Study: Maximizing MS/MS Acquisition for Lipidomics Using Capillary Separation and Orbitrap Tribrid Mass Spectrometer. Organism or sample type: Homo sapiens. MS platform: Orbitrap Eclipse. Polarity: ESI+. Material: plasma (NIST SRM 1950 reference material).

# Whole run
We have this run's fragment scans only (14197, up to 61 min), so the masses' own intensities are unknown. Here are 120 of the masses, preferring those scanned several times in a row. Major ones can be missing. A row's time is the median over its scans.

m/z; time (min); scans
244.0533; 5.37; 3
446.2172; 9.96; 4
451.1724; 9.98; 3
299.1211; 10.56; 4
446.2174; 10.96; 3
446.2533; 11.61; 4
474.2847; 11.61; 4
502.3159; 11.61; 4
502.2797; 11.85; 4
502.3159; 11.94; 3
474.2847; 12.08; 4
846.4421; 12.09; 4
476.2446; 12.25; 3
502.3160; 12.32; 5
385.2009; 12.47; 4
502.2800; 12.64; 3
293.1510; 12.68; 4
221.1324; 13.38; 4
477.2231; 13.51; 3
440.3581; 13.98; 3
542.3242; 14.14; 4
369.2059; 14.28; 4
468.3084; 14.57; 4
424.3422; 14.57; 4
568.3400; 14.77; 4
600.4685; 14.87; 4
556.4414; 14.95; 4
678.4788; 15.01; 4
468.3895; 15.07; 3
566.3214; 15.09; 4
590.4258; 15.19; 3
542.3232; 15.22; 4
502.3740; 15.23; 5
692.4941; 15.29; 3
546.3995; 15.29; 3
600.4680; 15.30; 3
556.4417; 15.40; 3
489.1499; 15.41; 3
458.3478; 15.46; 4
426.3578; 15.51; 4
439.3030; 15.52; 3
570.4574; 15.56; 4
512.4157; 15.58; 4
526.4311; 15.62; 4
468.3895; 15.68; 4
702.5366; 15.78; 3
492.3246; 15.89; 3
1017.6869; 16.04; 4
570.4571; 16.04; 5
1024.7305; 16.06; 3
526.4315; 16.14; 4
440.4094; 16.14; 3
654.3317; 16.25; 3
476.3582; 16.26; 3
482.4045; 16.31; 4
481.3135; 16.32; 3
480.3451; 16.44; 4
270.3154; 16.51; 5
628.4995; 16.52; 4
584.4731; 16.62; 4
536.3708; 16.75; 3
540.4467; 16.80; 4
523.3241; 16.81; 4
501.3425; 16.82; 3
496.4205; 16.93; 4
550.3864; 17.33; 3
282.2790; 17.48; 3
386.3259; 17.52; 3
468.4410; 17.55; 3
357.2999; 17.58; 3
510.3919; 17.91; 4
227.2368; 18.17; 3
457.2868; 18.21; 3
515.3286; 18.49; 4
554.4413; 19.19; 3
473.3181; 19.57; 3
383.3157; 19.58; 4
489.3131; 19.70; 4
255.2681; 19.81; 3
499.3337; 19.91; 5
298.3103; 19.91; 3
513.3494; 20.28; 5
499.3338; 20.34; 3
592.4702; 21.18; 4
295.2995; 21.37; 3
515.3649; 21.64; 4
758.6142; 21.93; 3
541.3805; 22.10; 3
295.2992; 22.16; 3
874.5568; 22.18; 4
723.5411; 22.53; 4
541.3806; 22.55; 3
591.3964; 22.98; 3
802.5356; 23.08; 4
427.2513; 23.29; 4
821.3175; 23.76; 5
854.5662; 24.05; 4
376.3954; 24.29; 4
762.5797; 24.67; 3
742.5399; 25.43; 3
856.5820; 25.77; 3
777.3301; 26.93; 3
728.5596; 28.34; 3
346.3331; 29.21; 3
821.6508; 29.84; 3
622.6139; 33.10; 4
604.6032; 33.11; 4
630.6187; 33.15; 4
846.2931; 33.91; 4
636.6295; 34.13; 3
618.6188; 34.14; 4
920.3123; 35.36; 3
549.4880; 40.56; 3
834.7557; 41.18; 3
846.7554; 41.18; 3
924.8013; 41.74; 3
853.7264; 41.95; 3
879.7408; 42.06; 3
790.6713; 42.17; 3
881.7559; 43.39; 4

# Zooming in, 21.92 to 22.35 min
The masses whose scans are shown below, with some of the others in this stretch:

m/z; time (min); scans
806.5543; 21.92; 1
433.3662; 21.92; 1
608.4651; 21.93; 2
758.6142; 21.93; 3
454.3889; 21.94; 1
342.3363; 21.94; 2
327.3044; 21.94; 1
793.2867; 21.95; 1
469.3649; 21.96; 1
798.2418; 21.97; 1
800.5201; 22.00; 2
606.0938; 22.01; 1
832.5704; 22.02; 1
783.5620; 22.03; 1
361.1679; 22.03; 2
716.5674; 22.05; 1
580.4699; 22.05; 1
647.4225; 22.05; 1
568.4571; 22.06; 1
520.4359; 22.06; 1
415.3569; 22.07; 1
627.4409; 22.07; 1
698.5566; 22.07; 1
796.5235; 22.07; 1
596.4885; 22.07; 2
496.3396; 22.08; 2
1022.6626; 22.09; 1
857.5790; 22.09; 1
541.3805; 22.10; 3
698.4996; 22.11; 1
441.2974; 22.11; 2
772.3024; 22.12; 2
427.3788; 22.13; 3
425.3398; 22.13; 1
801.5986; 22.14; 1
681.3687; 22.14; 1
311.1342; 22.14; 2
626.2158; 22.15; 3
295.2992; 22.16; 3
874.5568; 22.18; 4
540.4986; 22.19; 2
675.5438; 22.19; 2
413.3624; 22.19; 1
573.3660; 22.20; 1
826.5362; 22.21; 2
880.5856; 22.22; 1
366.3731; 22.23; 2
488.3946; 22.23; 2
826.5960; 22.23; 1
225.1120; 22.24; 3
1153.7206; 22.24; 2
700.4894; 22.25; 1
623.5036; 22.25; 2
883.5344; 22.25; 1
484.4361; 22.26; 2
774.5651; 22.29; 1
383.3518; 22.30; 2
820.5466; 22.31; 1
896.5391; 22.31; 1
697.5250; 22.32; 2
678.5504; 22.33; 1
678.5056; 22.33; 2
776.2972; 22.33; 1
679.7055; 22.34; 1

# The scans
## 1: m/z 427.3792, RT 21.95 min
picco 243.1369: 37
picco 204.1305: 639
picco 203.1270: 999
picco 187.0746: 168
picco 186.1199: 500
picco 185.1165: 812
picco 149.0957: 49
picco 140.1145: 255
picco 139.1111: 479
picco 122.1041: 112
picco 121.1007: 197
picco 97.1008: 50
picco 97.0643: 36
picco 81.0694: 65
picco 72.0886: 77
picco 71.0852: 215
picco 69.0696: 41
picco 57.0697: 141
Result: C26H51O4+; most likely C26H50O4 as [M+H]+. No structure assigned. Estimated probability 0.99.
Peak assignments:
- 57.0697: C4H9+
- 69.0696: C5H9+
- 71.0852: C5H11+
- 81.0694: C6H9+
- 97.1008: C7H13+
- 121.1007: C9H13+
- 139.1111: C9H15O+
- 149.0957: C10H13O+
- 185.1165: C10H17O3+
- 203.1270: C10H19O4+
Possible structures for C26H50O4 [M+H]+ (probability):
- bis (2ethylhexyl) sebacate, CCCCC(CC)COC(=O)CCCCCCCCC(=O)OCC(CC)CCCC 0.10
- Dioctyl sebacate, CCCCCCCCOC(=O)CCCCCCCCC(=O)OCCCCCCCC 0.10
- bis(6-methylheptyl) decanedioate, CC(C)CCCCCOC(=O)CCCCCCCCC(=O)OCCCCCC(C)C 0.03
- something else 0.77

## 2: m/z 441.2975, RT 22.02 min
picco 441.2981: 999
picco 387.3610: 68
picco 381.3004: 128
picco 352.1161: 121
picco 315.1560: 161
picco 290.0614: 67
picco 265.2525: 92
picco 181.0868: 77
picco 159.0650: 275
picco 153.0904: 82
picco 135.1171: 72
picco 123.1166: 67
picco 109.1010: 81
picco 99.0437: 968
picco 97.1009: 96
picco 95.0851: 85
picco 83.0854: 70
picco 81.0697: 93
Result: Small ions: 159.0650 C7H11O4+, 123.1166 C9H15+, 109.1010 C8H13+, 99.0437 C5H7O2+, 97.1009 C7H13+, 95.0851 C7H11+, 83.0854 C6H11+, 81.0697 C6H9+. Tentative formulas, best first: C21H46O7P+, score 0.26. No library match.

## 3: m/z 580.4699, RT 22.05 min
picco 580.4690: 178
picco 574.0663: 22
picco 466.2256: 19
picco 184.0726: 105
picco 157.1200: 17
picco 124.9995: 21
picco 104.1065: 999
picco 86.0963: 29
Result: C31H67NO6P+; most likely C31H66NO6P as [M+H]+. No structure assigned. Estimated probability 0.98.
Peak assignments:
- 104.1065: C5H14NO+
- 184.0726: C5H15NO4P+
- 580.4690: C31H67NO6P+ precursor

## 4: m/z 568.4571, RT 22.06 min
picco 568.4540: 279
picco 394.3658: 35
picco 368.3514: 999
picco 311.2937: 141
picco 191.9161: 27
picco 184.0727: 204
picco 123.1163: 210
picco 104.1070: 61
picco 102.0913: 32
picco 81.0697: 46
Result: Composition C33H62NO6+; not identified further. Estimated probability 0.99.
Peak assignments:
- 81.0697: C6H9+
- 104.1070: C5H14NO+
- 123.1163: C9H15+
- 311.2937: C20H39O2+
- 368.3514: C23H46NO2+
- 568.4540: C33H62NO6+ precursor

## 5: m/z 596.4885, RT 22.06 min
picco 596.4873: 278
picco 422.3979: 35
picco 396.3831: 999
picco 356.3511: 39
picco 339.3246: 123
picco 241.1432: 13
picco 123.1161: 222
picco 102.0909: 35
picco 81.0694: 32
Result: Composition C35H66NO6+; not identified further. Estimated probability 0.93.
Peak assignments:
- 123.1161: C9H15+
- 339.3246: C22H43O2+
- 396.3831: C25H50NO2+
- 596.4873: C35H66NO6+ precursor

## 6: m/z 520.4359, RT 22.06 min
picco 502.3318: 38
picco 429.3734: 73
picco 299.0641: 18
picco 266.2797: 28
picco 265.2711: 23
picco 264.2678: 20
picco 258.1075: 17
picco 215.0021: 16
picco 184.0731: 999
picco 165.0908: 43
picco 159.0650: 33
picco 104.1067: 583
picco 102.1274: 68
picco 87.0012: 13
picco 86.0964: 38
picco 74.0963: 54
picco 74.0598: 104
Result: Small ions: 104.1067 C5H14NO+, 102.1274 C6H16N+, 74.0963 C4H12N+, 74.0598 C3H8NO+. Often a marker: 104.1067 (choline); isomers are possible. No confident formula. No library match.

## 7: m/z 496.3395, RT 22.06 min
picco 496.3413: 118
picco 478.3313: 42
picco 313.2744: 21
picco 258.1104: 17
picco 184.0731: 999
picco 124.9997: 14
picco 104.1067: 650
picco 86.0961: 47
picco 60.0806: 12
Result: lysophosphatidylcholine; LPC 16:0; C24H50NO7P; [M+H]+.
Peak assignments:
- 86.0961: C5H12N+
- 104.1067: C5H14NO+
- 184.0731: C5H15NO4P+
- 496.3413: C24H51NO7P+ precursor

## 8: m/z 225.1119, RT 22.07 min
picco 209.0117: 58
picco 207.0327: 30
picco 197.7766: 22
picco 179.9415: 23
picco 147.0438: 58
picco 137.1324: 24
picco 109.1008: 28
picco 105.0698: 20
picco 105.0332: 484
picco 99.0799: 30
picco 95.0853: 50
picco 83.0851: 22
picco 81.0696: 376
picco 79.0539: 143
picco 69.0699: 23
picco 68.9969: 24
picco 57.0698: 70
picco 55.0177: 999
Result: C12H17O4+; most likely C12H16O4 as [M+H]+. No structure assigned. Estimated probability 0.92.
Peak assignments:
- 55.0177: C3H3O+
- 57.0698: C4H9+
- 79.0539: C6H7+
- 81.0696: C6H9+
- 95.0853: C7H11+
- 105.0332: C7H5O+
- 147.0438: C9H7O2+
Possible structures for C12H16O4 [M+H]+ (probability):
- (2-prop-2-enoyloxycyclohexyl) prop-2-enoate, C=CC(=O)OC1CCCCC1OC(=O)C=C 0.08
- (4-prop-2-enoyloxycyclohexyl) prop-2-enoate, C=CC(=O)OC1CCC(OC(=O)C=C)CC1 0.08
- (3-prop-2-enoyloxycyclohexyl) prop-2-enoate, C=CC(=O)OC1CCCC(OC(=O)C=C)C1 0.03
- something else 0.81

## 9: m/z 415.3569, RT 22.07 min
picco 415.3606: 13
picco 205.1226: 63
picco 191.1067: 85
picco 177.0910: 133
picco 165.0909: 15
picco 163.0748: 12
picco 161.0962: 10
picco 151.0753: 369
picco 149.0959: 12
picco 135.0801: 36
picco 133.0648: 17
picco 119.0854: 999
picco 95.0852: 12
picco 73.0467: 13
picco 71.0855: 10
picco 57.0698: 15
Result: Composition C28H47O2+; not identified further. Estimated probability 0.98.
Peak assignments:
- 119.0854: C9H11+
- 151.0753: C9H11O2+
- 177.0910: C11H13O2+
- 191.1067: C12H15O2+
- 205.1226: C13H17O2+
- 415.3606: C28H47O2+ precursor

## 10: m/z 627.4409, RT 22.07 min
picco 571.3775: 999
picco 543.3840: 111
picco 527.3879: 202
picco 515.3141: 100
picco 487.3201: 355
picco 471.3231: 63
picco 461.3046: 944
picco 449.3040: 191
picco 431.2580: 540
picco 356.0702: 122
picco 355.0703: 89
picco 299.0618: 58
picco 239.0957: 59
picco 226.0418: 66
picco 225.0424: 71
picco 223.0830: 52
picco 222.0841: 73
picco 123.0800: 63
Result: Neutral losses: C4H8 to 571.3775. Small ions: 123.0800 C8H11O+. No confident formula. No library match.

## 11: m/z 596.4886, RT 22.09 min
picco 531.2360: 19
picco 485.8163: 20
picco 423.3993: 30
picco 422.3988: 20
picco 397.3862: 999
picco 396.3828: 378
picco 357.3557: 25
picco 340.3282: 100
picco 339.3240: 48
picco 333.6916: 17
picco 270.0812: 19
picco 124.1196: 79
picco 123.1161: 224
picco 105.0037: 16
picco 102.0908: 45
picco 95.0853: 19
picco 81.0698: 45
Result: Composition C35H66NO6+; not identified further. A better scan would help confirm this.

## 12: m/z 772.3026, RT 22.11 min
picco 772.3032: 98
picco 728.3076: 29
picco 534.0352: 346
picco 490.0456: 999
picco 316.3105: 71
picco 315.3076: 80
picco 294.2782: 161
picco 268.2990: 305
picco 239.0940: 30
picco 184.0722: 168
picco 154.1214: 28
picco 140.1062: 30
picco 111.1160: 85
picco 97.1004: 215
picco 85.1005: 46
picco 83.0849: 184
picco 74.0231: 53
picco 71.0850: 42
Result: Small ions: 111.1160 C8H15+, 97.1004 C7H13+, 83.0849 C6H11+, 74.0231 C2H4NO2+. No confident formula. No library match.

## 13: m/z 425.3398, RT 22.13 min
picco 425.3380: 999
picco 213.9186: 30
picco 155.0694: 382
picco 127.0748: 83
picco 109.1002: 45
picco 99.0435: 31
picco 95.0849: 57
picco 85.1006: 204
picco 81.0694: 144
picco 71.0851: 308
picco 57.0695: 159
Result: Small ions: 127.0748 C7H11O2+, 99.0435 C5H7O2+, 95.0849 C7H11+, 85.1006 C6H13+, 81.0694 C6H9+, 71.0851 C5H11+, 57.0695 C4H9+. No confident formula. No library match.

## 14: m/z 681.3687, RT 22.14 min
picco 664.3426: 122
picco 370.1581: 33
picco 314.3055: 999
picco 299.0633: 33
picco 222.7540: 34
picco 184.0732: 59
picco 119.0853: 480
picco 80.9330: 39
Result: Small ions: 119.0853 C9H11+. Tentative formulas, best first: C33H53N4O11+, score 0.21. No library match.

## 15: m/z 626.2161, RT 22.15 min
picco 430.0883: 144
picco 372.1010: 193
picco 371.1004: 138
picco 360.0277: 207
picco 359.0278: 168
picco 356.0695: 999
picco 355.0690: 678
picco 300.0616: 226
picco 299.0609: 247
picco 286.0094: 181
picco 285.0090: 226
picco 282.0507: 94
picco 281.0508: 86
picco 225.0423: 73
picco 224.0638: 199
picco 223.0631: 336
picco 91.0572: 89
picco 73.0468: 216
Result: Likely siloxane background ion. Estimated probability 0.95.

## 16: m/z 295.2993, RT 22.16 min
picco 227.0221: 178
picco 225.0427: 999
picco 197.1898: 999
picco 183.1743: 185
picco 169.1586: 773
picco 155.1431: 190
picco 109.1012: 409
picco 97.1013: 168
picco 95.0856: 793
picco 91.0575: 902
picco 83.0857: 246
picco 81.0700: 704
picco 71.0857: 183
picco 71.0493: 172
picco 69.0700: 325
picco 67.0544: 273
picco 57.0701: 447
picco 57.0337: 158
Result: C20H39O+; most likely C20H38O as [M+H]+. No structure assigned. Estimated probability 0.70.
Peak assignments:
- 57.0337: C3H5O+
- 57.0701: C4H9+
- 67.0544: C5H7+
- 69.0700: C5H9+
- 71.0493: C4H7O+
- 71.0857: C5H11+
- 81.0700: C6H9+
- 83.0857: C6H11+
- 95.0856: C7H11+
- 97.1013: C7H13+
- 109.1012: C8H13+
- 155.1431: C10H19O+
- 169.1586: C11H21O+
- 183.1743: C12H23O+
- 197.1898: C13H25O+ (C7H14 lost)

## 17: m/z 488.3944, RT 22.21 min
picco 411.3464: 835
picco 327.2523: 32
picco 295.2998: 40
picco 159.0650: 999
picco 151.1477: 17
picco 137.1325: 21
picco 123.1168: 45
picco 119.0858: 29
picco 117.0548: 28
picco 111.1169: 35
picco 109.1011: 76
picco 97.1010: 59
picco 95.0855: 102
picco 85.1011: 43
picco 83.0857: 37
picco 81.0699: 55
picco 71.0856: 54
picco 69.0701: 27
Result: Best ion formula, uncertain: C27H54NO6+.
Peak assignments:
- 71.0856: C5H11+
- 81.0699: C6H9+
- 85.1011: C6H13+
- 95.0855: C7H11+
- 97.1010: C7H13+
- 109.1011: C8H13+
- 123.1168: C9H15+
- 159.0650: C7H11O4+
- 295.2998: C20H39O+
- 411.3464: C25H47O4+ (C2H7NO2 lost)

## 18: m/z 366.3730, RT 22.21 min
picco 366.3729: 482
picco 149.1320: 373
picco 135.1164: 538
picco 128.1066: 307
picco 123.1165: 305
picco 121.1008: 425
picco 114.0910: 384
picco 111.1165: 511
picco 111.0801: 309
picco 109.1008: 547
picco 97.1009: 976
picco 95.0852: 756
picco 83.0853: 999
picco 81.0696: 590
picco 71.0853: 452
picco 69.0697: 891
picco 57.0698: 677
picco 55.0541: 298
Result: C24H48NO+; most likely C24H47NO as [M+H]+. No structure assigned. Estimated probability 0.95.
Peak assignments:
- 55.0541: C4H7+
- 57.0698: C4H9+
- 69.0697: C5H9+
- 71.0853: C5H11+
- 81.0696: C6H9+
- 83.0853: C6H11+
- 95.0852: C7H11+
- 97.1009: C7H13+
- 109.1008: C8H13+
- 111.0801: C7H11O+
- 111.1165: C8H15+
- 114.0910: C6H12NO+
- 121.1008: C9H13+
- 123.1165: C9H15+
- 128.1066: C7H14NO+
- 135.1164: C10H15+
- 149.1320: C11H17+
- 366.3729: C24H48NO+ precursor

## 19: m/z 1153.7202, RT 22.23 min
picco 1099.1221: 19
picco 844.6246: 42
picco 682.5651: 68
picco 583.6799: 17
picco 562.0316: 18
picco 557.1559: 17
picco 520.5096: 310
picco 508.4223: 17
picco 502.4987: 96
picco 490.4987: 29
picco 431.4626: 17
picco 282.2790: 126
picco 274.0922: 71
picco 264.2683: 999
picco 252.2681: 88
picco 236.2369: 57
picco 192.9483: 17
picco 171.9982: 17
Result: Tentatively GM3 d18:1/16:0, CCCCCCCCCCCCCC=CC(O)C(COC1OC(CO)C(OC2OC(CO)C(O)C(OC3(C(=O)O)CC(O)C(NC(C)=O)C(C(O)C(O)CO)O3)C2O)C(O)C1O)NC(=O)CCCCCCCCCCCCCCC or a related isomer (C57H104N2O21, [M+H]+). Estimated probability 0.64. Likely class: Sphingolipids.
Peak assignments:
- 236.2369: C16H30N+
- 252.2681: C17H34N+
- 264.2683: C18H34N+
- 274.0922: C11H16NO7+
- 282.2790: C18H36NO+
- 502.4987: C34H64NO+

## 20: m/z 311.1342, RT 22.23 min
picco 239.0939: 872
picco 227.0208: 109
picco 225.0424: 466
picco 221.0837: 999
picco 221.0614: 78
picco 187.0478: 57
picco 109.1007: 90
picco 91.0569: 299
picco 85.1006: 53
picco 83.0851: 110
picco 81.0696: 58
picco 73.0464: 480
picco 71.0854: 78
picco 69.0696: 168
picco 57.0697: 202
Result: Likely siloxane background ion. Estimated probability 0.95.

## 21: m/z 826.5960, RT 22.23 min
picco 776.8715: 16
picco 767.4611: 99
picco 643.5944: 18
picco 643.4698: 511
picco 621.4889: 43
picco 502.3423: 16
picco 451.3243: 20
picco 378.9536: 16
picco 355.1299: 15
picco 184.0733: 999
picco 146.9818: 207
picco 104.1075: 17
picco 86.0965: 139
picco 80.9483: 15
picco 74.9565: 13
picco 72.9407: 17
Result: Probably PC 38:4;O, C46H84NO9P, as [M+H]+. Estimated probability 0.77.
Peak assignments:
- 86.0965: C5H12N+
- 184.0733: C5H15NO4P+
- 643.4698: C36H68O7P+

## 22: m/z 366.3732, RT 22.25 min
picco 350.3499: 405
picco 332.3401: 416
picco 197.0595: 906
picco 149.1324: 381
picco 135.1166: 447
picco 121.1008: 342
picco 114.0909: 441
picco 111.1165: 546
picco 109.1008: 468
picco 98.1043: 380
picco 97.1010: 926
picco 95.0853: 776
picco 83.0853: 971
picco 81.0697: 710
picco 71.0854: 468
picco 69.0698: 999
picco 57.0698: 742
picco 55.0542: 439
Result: C24H48NO+; most likely C24H47NO as [M+H]+. No structure assigned. Estimated probability 0.89. Likely class: Fatty Acyls.
Peak assignments:
- 55.0542: C4H7+
- 57.0698: C4H9+
- 69.0698: C5H9+
- 71.0854: C5H11+
- 81.0697: C6H9+
- 83.0853: C6H11+
- 95.0853: C7H11+
- 97.1010: C7H13+
- 109.1008: C8H13+
- 111.1165: C8H15+
- 114.0909: C6H12NO+
- 121.1008: C9H13+
- 135.1166: C10H15+
- 149.1324: C11H17+

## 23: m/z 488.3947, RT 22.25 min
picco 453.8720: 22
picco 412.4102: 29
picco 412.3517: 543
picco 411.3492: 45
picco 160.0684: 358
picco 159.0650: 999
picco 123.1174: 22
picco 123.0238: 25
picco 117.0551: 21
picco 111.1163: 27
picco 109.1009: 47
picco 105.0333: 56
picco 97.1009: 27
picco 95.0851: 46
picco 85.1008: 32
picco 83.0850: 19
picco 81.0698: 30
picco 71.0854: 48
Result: Best ion formula, uncertain: C27H54NO6+.
Peak assignments:
- 71.0854: C5H11+
- 95.0851: C7H11+
- 105.0333: C7H5O+
- 109.1009: C8H13+
- 159.0650: C7H11O4+

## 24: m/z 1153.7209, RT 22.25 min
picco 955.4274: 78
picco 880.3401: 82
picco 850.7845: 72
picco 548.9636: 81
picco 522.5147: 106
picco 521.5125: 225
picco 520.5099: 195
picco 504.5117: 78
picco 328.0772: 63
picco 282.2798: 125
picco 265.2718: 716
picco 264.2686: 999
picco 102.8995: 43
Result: Tentatively GM3 d18:1/16:0, CCCCCCCCCCCCCC=CC(O)C(COC1OC(CO)C(OC2OC(CO)C(O)C(OC3(C(=O)O)CC(O)C(NC(C)=O)C(C(O)C(O)CO)O3)C2O)C(O)C1O)NC(=O)CCCCCCCCCCCCCCC or a related isomer (C57H104N2O21, [M+H]+). Some main peaks are unassigned, so the spectrum may be mixed.

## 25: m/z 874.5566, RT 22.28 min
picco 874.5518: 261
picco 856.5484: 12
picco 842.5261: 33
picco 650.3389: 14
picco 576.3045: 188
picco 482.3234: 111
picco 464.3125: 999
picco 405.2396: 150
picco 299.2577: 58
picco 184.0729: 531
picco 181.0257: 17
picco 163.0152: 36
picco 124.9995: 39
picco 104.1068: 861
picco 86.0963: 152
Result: Small ions: 104.1068 C5H14NO+, 86.0963 C5H12N+. Often a marker: 104.1068 (choline); isomers are possible. No confident formula. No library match.

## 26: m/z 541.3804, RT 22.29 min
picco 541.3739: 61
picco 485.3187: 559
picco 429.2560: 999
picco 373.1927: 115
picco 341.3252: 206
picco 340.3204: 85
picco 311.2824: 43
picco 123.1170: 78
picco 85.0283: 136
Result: Best ion formula, uncertain: C34H54O3P+.

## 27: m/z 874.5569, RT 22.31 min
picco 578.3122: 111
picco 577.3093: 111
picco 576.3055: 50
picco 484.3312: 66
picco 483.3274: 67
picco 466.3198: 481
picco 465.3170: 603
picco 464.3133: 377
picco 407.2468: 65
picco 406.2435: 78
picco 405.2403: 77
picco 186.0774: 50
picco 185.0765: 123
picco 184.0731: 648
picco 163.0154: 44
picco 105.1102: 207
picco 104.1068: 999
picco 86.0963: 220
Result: Small ions: 104.1068 C5H14NO+, 86.0963 C5H12N+. Often a marker: 104.1068 (choline); isomers are possible. No confident formula. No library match.

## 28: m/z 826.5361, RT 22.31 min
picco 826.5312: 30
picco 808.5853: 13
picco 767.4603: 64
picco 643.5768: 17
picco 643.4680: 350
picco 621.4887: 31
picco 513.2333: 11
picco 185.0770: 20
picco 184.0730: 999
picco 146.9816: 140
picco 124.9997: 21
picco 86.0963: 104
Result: Best ion formula, uncertain: C46H78NNaO8P+. A better scan would help confirm this. Estimated probability 0.89.
Peak assignments:
- 86.0963: C5H12N+
- 146.9816: C2H5NaO4P+
- 767.4603: C43H69NaO8P+ (C3H9N lost)
- 826.5312: C46H78NNaO8P+ precursor

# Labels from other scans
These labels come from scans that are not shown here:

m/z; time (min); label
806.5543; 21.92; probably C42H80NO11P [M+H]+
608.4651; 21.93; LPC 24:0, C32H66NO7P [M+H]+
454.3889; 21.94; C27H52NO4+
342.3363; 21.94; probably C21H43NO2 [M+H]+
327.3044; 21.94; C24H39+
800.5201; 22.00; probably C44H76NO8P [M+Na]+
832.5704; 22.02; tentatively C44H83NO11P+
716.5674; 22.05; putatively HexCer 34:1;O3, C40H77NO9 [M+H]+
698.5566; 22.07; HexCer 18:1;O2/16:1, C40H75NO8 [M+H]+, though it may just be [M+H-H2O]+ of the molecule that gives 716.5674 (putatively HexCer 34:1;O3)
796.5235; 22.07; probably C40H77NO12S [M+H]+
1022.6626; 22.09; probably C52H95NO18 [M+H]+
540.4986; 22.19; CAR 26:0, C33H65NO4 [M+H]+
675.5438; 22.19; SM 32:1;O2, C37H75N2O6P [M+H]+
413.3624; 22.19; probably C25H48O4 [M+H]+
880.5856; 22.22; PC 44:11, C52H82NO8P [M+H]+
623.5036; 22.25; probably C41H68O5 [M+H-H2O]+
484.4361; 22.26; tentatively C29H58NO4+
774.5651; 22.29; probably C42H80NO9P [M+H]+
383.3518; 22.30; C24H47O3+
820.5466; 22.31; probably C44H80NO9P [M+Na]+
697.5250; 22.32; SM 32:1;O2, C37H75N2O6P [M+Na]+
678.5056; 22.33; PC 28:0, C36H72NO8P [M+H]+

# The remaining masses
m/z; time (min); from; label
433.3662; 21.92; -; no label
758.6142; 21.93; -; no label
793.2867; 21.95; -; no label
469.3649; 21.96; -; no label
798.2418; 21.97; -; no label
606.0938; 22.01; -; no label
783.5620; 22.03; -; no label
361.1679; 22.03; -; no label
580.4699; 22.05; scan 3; probably C31H66NO6P [M+H]+
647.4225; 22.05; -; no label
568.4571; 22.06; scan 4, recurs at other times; C33H62NO6+ (perhaps background, or a peak's tail)
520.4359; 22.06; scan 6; no label
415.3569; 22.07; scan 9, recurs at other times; C28H47O2+ (perhaps background, or a peak's tail)
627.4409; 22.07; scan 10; no label
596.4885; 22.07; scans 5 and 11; C35H66NO6+
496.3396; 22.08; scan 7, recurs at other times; LPC 16:0, C24H50NO7P [M+H]+ (perhaps background, or a peak's tail)
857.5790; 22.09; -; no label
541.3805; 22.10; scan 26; tentatively C34H54O3P+
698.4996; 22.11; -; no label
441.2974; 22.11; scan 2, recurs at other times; no label (perhaps background, or a peak's tail)
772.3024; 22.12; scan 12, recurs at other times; no label (perhaps background, or a peak's tail)
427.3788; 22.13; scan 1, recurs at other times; probably C26H50O4 [M+H]+ (perhaps background, or a peak's tail)
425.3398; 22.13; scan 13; no label
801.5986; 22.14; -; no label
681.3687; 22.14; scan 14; no label
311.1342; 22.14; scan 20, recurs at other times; probably a siloxane background ion (perhaps background, or a peak's tail)
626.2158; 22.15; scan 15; probably a siloxane background ion
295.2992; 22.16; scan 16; probably C20H38O [M+H]+
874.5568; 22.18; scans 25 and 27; no label
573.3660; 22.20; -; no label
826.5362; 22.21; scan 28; tentatively C46H78NNaO8P+
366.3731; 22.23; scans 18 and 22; probably C24H47NO [M+H]+
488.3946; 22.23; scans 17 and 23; tentatively C27H54NO6+
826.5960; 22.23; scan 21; likely PC 38:4;O, C46H84NO9P [M+H]+
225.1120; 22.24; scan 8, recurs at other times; probably C12H16O4 [M+H]+ (perhaps background, or a peak's tail)
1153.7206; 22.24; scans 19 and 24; tentatively GM3 d18:1/16:0 or an isomer, C57H104N2O21 [M+H]+
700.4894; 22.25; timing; probably [M+Na]+ of the molecule that gives 678.5056 (PC 28:0)
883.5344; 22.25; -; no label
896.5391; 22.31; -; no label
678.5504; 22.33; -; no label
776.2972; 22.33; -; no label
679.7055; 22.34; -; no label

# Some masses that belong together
- At 22.33 min, 2 masses probably come from one molecule, PC 28:0 (C36H72NO8P): 678.5056 [M+H]+ and 700.4894 [M+Na]+.